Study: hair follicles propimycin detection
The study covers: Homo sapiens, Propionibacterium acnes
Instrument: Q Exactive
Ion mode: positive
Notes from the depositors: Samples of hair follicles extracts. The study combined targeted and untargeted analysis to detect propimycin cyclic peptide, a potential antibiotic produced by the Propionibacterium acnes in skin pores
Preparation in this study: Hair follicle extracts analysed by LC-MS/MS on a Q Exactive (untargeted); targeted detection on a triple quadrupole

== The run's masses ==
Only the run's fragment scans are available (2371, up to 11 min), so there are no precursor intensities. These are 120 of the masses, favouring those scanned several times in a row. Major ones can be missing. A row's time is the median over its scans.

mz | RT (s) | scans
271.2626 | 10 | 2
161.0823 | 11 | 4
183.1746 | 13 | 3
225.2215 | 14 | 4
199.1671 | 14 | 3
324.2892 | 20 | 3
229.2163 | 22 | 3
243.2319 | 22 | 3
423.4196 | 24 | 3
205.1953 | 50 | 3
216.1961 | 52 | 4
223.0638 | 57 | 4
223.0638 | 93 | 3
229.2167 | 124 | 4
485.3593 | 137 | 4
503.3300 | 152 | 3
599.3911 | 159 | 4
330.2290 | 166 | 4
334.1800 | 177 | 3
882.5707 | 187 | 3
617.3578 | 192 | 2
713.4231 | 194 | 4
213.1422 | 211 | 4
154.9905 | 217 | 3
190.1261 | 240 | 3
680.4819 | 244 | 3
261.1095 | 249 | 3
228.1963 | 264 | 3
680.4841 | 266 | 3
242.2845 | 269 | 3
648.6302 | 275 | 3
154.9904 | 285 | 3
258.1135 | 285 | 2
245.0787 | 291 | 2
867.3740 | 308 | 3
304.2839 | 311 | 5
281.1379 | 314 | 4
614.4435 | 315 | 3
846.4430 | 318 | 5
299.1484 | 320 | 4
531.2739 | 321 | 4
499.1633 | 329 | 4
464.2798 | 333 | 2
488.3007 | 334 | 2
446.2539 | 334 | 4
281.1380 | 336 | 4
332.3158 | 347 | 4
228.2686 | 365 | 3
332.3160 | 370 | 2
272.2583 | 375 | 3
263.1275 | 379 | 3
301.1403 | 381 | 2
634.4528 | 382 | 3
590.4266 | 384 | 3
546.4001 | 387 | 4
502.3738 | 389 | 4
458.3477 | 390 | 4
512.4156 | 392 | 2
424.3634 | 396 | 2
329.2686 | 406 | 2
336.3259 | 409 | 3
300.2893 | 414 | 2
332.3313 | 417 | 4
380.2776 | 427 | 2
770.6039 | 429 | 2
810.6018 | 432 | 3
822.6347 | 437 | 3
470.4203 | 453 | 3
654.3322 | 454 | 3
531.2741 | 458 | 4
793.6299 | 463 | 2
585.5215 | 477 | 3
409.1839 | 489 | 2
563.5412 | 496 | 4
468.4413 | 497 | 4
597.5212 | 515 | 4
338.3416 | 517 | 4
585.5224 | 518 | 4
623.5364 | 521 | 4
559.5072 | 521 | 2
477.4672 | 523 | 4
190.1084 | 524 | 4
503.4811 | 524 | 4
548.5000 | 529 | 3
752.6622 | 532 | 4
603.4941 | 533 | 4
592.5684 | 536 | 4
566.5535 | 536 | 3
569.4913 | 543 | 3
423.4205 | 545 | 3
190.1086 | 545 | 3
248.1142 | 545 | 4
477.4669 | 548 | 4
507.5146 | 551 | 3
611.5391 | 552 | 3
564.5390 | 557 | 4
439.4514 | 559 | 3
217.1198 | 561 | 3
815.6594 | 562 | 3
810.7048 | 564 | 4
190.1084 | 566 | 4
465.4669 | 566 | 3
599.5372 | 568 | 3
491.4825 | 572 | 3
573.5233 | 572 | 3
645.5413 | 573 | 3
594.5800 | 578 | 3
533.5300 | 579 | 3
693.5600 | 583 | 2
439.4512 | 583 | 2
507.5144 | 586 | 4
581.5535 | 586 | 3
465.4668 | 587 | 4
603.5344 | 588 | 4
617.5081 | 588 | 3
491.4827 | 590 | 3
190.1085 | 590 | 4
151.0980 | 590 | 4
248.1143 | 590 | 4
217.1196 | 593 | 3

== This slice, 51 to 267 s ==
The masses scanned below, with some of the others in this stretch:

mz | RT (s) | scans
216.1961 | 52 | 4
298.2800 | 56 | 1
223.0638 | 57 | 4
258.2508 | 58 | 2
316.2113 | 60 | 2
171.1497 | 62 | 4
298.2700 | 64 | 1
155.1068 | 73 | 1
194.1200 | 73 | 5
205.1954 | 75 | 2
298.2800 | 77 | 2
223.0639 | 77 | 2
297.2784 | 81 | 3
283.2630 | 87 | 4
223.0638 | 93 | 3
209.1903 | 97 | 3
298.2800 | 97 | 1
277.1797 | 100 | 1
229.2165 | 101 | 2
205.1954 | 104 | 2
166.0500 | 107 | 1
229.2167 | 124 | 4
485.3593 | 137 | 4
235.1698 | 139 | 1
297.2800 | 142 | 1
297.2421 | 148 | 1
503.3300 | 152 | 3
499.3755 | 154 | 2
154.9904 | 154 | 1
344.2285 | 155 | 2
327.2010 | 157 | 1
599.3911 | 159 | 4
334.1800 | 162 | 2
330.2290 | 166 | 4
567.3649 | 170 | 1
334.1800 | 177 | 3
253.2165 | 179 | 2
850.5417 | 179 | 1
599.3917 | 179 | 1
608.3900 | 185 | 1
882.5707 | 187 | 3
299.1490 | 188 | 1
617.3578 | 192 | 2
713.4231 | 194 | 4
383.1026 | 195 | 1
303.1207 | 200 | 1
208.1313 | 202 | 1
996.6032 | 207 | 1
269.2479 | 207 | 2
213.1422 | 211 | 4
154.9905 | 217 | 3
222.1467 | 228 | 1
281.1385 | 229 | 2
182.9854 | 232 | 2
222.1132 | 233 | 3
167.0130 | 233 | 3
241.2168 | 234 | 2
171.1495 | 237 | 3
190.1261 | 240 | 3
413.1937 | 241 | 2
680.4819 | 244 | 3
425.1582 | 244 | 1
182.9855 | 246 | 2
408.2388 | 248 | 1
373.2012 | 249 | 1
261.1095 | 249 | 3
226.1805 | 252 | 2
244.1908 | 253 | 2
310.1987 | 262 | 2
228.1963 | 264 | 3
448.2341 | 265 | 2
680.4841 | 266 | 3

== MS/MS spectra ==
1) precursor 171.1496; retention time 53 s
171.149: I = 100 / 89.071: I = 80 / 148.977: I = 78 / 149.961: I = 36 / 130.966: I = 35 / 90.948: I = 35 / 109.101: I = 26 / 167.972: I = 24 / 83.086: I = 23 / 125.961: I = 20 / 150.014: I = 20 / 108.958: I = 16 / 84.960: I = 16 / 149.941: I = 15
Best ion formula, uncertain: C9H19N2O+. Much of the strong signal is not assigned to this ion.

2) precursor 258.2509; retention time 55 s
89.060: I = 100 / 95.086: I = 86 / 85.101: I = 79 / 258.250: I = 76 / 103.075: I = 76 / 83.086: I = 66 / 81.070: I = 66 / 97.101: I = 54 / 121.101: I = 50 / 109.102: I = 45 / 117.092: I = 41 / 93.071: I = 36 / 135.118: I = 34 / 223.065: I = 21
No confident match or formula.

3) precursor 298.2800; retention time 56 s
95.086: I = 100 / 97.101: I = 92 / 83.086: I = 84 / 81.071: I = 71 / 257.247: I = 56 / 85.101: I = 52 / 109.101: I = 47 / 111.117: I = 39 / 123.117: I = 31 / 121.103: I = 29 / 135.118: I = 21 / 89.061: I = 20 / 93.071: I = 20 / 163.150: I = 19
By mass alone: 97.101 C7H13+, 95.086 C7H11+, 93.071 C7H9+, 89.061 C4H9O2+, 85.101 C6H13+, 83.086 C6H11+, 81.071 C6H9+.

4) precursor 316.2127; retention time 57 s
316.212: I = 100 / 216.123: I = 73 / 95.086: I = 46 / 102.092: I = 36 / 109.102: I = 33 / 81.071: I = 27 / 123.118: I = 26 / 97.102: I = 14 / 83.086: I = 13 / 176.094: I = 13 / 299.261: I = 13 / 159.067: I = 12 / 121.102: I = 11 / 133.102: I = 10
Tentatively COC(=O)CCC(=O)OCCN1C(C)(C)CC(O)CC1(C)C or a related isomer (C16H29NO5, [M+H]+).
Possible structures for C16H29NO5 [M+H]+ (probability):
  COC(=O)CCC(=O)OCCN1C(C)(C)CC(O)CC1(C)C 0.41
  none of these 0.59
Fragment ions:
  81.071: C6H9+
  83.086: C6H11+
  95.086: C7H11+
  97.102: C7H13+
  159.067: C10H9NO+•
  216.123: C10H18NO4+
  316.212: C16H30NO5+ (precursor)

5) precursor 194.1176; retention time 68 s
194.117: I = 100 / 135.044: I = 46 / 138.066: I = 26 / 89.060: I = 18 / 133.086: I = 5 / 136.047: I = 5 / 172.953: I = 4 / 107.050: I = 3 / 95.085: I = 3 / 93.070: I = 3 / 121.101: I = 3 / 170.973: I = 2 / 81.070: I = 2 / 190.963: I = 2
Best ion formula, uncertain: C11H16NO2+. A better scan would help confirm this.
Fragment ions:
  81.070: C6H9+
  93.070: C7H9+
  95.085: C7H11+ (C4H5NO2 lost)
  107.050: C7H7O+ (C4H9NO lost)
  135.044: C8H7O2+ (C3H9N lost)
  194.117: C11H16NO2+ (precursor)

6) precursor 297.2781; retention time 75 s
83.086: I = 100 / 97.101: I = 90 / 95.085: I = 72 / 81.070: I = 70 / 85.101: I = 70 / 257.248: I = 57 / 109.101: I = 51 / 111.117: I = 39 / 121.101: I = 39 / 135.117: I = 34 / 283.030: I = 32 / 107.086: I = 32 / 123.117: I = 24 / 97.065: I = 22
Ion formula C19H37O2+; adduct and structure open. Class: Fatty Acyls.
Fragment ions:
  81.070: C6H9+
  83.086: C6H11+
  85.101: C6H13+
  95.085: C7H11+
  97.065: C6H9O+
  97.101: C7H13+
  107.086: C8H11+
  109.101: C8H13+
  111.117: C8H15+
  257.248: C16H33O2+ (C3H4 lost)

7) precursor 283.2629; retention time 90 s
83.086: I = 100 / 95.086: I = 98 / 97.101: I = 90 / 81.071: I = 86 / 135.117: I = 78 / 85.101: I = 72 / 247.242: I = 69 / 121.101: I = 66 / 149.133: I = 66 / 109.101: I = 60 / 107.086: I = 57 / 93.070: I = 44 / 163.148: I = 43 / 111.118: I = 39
C18H35O2+; most likely C18H34O2 as [M+H]+. No structure assigned.
Fragment ions:
  81.071: C6H9+
  83.086: C6H11+
  85.101: C6H13+
  93.070: C7H9+
  95.086: C7H11+
  97.101: C7H13+
  107.086: C8H11+
  109.101: C8H13+
  149.133: C11H17+
  247.242: C18H31+ (2 H2O lost)

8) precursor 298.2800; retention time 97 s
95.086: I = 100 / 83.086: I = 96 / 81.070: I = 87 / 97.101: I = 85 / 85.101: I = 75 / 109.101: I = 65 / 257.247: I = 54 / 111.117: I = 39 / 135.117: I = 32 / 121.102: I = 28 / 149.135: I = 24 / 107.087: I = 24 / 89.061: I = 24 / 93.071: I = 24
By mass alone: 97.101 C7H13+, 95.086 C7H11+, 93.071 C7H9+, 89.061 C4H9O2+, 85.101 C6H13+, 83.086 C6H11+, 81.070 C6H9+.

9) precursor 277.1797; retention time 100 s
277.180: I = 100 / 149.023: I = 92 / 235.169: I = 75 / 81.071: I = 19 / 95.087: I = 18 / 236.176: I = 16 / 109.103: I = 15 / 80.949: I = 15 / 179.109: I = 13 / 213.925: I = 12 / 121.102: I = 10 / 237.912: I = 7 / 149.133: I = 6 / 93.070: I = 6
Ion formula C17H25O3+; adduct and structure open.
Fragment ions:
  81.071: C6H9+
  93.070: C7H9+
  149.023: C8H5O3+
  149.133: C11H17+
  235.169: C15H23O2+ (C2H2O lost)
  236.176: C15H24O2+•
  277.180: C17H25O3+ (precursor)

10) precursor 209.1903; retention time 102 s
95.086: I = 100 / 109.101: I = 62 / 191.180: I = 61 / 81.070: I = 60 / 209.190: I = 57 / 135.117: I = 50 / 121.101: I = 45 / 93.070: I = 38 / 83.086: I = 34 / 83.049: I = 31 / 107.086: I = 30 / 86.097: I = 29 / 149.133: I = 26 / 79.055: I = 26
The ion is best explained as C14H25O+.
Fragment ions:
  79.055: C6H7+
  81.070: C6H9+
  83.049: C5H7O+
  83.086: C6H11+
  93.070: C7H9+
  95.086: C7H11+
  107.086: C8H11+
  109.101: C8H13+
  149.133: C11H17+ (C3H8O lost)
  191.180: C14H23+ (H2O lost)
  209.190: C14H25O+ (precursor)

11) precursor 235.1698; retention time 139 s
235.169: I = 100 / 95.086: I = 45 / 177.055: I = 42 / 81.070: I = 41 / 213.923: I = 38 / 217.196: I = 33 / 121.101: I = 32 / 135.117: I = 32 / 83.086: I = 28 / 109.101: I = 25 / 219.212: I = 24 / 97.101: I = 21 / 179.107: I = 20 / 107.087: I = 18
Ion formula C15H23O2+; adduct and structure open.
Fragment ions:
  81.070: C6H9+
  83.086: C6H11+
  95.086: C7H11+
  97.101: C7H13+
  109.101: C8H13+
  179.107: C11H15O2+ (C4H8 lost)
  235.169: C15H23O2+ (precursor)

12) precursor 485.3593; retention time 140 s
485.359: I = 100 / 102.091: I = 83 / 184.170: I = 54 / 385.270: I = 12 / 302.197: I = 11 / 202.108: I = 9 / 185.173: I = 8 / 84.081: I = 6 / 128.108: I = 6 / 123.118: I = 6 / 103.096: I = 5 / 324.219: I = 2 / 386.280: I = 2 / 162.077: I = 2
C26H49N2O6+; most likely C26H48N2O6 as [M+H]+. No structure assigned. Class: Piperidines.
Possible structures for C26H48N2O6 [M+H]+ (probability):
  CC1(C)CC(OC(=O)CCC(=O)OC2CC(C)(C)N(CCO)C(C)(C)C2)CC(C)(C)N1CCO 0.49
  CCON1C(C)(C)CC(OC(=O)CCC(=O)OC2CC(C)(C)N(OCC)C(C)(C)C2)CC1(C)C 0.05
  none of these 0.46
Fragment ions:
  84.081: C5H10N+
  102.091: C5H12NO+
  184.170: C11H22NO+
  202.108: C9H16NO4+
  302.197: C15H28NO5+
  385.270: C20H37N2O5+
  485.359: C26H49N2O6+ (precursor)

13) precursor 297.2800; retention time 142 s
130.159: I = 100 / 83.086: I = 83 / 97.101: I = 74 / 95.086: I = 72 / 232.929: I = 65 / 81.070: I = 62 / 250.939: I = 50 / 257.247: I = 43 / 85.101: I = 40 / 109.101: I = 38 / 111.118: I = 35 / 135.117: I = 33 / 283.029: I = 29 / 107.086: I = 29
Ion formula C19H37O2+; adduct and structure open.
Fragment ions:
  81.070: C6H9+
  83.086: C6H11+
  85.101: C6H13+
  95.086: C7H11+
  97.101: C7H13+
  107.086: C8H11+
  109.101: C8H13+
  257.247: C16H33O2+ (C3H4 lost)

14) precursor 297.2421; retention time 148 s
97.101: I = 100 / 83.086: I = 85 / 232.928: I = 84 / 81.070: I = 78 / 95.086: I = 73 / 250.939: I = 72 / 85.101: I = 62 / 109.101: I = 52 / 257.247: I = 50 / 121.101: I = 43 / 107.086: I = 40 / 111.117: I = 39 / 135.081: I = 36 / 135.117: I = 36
Ion formula C18H33O3+; adduct and structure open.
Fragment ions:
  81.070: C6H9+
  83.086: C6H11+
  85.101: C6H13+
  95.086: C7H11+
  97.101: C7H13+
  107.086: C8H11+
  109.101: C8H13+
  111.117: C8H15+
  135.081: C9H11O+

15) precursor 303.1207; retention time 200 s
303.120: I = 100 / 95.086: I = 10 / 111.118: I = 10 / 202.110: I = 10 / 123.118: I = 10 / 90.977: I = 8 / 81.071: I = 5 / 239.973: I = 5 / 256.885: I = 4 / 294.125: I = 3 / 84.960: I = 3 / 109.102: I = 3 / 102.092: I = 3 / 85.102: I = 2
Best ion formula, uncertain: C15H20NaO5+. Another ion of the same compound would help confirm this.

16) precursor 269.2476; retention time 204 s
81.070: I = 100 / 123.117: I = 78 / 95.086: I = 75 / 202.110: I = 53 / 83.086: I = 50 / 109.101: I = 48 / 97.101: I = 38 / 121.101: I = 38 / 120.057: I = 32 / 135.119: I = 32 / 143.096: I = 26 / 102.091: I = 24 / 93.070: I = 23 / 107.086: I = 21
By mass alone: 109.101 C8H13+, 97.101 C7H13+, 95.086 C7H11+, 83.086 C6H11+, 81.070 C6H9+.

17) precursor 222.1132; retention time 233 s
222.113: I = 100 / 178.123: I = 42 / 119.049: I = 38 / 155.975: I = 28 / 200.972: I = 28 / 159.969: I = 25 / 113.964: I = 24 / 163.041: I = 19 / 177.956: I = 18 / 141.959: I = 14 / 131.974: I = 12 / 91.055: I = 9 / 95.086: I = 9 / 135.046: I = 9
Ion formula C12H16NO3+; adduct and structure open. A better scan would help confirm this.

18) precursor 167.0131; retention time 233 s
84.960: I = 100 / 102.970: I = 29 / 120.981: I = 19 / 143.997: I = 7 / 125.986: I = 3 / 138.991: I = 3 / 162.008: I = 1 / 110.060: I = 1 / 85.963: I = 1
Likely inorganic or metal-containing ion.

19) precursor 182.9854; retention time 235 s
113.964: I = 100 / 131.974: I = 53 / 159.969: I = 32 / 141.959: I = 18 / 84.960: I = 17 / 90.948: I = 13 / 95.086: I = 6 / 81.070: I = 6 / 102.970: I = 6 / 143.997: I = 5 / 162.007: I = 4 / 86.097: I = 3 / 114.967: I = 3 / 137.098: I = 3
Likely inorganic or metal-containing ion.

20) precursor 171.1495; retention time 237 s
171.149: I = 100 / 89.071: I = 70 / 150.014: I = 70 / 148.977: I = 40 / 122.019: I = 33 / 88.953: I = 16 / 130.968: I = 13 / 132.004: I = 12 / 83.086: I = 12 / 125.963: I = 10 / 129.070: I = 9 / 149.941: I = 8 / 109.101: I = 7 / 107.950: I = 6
Best ion formula, uncertain: C9H19N2O+. This spectrum alone may not be enough to confirm it. Much of the strong signal is not assigned to this ion.

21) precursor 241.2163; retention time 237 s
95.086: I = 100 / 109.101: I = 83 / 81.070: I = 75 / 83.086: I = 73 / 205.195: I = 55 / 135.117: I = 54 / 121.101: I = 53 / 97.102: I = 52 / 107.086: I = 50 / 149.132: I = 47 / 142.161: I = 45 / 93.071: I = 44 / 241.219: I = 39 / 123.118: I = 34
C15H29O2+; most likely C15H28O2 as [M+H]+. No structure assigned.
Fragment ions:
  81.070: C6H9+
  83.086: C6H11+
  93.071: C7H9+
  95.086: C7H11+
  97.102: C7H13+
  107.086: C8H11+
  109.101: C8H13+
  205.195: C15H25+ (2 H2O lost)
  241.219: C15H29O2+ (precursor)

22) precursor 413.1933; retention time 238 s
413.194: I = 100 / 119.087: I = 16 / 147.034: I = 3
Best ion formula, uncertain: C22H30NaO6+. Another ion of the same compound would help confirm this.

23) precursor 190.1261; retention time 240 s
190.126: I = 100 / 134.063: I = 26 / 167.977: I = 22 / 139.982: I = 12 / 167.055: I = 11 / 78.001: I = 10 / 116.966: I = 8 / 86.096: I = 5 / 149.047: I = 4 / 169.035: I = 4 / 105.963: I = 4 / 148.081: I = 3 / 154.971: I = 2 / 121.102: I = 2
Best ion formula, uncertain: C9H20NOS+.

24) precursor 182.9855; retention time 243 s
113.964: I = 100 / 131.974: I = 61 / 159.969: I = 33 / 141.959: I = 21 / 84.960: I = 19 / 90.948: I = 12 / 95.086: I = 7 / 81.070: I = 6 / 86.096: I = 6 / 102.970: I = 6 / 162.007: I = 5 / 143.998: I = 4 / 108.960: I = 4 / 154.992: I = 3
Likely inorganic or metal-containing ion.

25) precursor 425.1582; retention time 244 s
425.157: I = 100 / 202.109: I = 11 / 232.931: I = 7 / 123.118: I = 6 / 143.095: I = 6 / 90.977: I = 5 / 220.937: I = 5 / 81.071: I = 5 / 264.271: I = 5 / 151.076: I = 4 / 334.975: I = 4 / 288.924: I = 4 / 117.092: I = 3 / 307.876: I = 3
Ion formula C22H26NaO7+; adduct and structure open. Another ion of the same compound would help confirm this.

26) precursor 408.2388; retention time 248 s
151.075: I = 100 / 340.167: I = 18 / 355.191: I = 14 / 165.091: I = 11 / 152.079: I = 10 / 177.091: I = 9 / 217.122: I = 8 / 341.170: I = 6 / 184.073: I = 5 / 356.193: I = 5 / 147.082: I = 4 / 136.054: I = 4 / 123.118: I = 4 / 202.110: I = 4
[M+NH4]+ of C22H30O6; best candidate, uncertain: 2,3-bis[(3,4-dimethoxyphenyl)methyl]butane-1,4-diol, COc1ccc(CC(CO)C(CO)Cc2ccc(OC)c(OC)c2)cc1OC. Class: Dibenzylbutane lignans.
Possible structures for C22H30O6 [M+NH4]+ (probability):
  2,3-bis[(3,4-dimethoxyphenyl)methyl]butane-1,4-diol, COc1ccc(CC(CO)C(CO)Cc2ccc(OC)c(OC)c2)cc1OC 0.51
  none of these 0.49
Fragment ions:
  151.075: C9H11O2+
  165.091: C10H13O2+
  177.091: C11H13O2+
  217.122: C14H17O2+
  340.167: C21H24O4+•
  355.191: C22H27O4+ (2 H2O + NH3 lost)

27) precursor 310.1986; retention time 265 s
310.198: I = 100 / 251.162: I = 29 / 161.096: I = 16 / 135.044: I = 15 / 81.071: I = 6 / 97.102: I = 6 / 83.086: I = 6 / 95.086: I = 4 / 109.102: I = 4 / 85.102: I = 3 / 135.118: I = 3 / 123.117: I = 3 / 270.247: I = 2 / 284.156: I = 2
C15H29NNaO4+; most likely C15H29NO4 as [M+Na]+. No structure assigned. Another ion of the same compound would help confirm this.
Fragment ions:
  81.071: C6H9+
  83.086: C6H11+
  85.102: C6H13+
  95.086: C7H11+
  97.102: C7H13+
  109.102: C8H13+
  135.044: C8H7O2+
  161.096: C11H13O+
  251.162: C13H24NaO3+ (C2H5NO lost)
  310.198: C15H29NNaO4+ (precursor)

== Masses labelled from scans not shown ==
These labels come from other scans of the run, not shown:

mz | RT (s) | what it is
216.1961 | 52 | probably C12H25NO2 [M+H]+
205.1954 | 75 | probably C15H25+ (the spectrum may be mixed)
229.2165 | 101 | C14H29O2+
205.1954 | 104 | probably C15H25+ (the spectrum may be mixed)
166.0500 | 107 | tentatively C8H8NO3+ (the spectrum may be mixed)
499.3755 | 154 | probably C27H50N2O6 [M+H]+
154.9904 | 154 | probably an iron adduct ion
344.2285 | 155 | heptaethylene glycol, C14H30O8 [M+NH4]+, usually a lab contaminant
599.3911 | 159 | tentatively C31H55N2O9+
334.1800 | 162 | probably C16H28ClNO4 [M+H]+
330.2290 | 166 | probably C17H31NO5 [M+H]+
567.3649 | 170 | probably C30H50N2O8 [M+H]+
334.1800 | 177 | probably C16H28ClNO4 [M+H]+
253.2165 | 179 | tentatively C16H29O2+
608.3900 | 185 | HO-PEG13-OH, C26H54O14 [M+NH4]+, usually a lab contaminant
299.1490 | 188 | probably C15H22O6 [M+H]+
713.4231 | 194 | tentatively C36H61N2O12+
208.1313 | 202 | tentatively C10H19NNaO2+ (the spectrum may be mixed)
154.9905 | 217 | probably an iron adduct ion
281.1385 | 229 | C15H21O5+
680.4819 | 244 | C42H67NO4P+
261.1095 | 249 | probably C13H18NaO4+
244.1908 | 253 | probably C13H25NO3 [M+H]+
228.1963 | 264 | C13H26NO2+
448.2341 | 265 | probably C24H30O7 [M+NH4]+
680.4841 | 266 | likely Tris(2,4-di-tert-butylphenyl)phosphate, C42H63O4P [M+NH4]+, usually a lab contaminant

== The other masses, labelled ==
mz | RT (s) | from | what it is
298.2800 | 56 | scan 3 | unknown
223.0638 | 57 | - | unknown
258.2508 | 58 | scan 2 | unknown
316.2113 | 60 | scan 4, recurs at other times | tentatively COC(=O)CCC(=O)OCCN1C(C)(C)CC(O)CC1(C)C or an isomer, C16H29NO5 [M+H]+, usually a lab contaminant (perhaps background, or a peak's tail)
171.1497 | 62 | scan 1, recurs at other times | tentatively C9H19N2O+ (the spectrum may be mixed) (perhaps background, or a peak's tail)
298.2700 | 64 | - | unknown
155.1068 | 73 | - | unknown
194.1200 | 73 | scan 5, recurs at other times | tentatively C11H16NO2+ (perhaps background, or a peak's tail)
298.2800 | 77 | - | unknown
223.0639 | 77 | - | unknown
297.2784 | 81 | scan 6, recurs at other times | C19H37O2+ (perhaps background, or a peak's tail)
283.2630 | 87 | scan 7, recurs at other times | probably C18H34O2 [M+H]+ (perhaps background, or a peak's tail)
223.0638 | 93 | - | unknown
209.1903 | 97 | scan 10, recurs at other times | C14H25O+ (perhaps background, or a peak's tail)
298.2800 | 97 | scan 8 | unknown
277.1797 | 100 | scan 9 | C17H25O3+
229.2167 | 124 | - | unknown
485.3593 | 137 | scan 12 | probably C26H48N2O6 [M+H]+
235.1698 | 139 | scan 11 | C15H23O2+
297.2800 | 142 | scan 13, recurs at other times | C19H37O2+ (perhaps background, or a peak's tail)
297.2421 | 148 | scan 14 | C18H33O3+
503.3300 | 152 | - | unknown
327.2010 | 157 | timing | probably [M+H]+ of the molecule that gives 344.2285 (heptaethylene glycol), usually a lab contaminant
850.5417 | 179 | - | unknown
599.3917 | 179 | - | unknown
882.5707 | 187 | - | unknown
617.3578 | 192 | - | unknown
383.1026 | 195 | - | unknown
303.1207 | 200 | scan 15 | tentatively C15H20NaO5+
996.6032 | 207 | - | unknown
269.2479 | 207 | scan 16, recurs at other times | unknown (perhaps background, or a peak's tail)
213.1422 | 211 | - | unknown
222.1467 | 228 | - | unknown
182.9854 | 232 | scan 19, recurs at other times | probably an inorganic or metal-containing ion (perhaps background, or a peak's tail)
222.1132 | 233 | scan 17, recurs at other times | probably C12H16NO3+ (perhaps background, or a peak's tail)
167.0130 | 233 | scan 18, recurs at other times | probably an inorganic or metal-containing ion (perhaps background, or a peak's tail)
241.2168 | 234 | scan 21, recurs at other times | probably C15H28O2 [M+H]+ (perhaps background, or a peak's tail)
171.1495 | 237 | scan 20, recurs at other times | tentatively C9H19N2O+ (the spectrum may be mixed) (perhaps background, or a peak's tail)
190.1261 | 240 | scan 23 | tentatively C9H20NOS+
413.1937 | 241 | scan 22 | tentatively C22H30NaO6+
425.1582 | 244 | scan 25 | probably C22H26NaO7+
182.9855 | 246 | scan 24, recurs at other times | probably an inorganic or metal-containing ion (perhaps background, or a peak's tail)
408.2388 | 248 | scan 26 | tentatively 2,3-bis[(3,4-dimethoxyphenyl)methyl]butane-1,4-diol, C22H30O6 [M+NH4]+
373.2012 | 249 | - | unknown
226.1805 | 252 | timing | probably [M+H-H2O]+ of the molecule that gives 244.1908 (C13H25NO3)
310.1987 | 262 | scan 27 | probably C15H29NO4 [M+Na]+

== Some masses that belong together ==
- At 155 s, 2 masses probably come from one molecule, heptaethylene glycol (C14H30O8), usually a lab contaminant: 344.2285 [M+NH4]+ and 327.2010 [M+H]+.
- At 253 s, 2 masses probably come from one molecule, C13H25NO3: 244.1908 [M+H]+ and 226.1805 [M+H-H2O]+.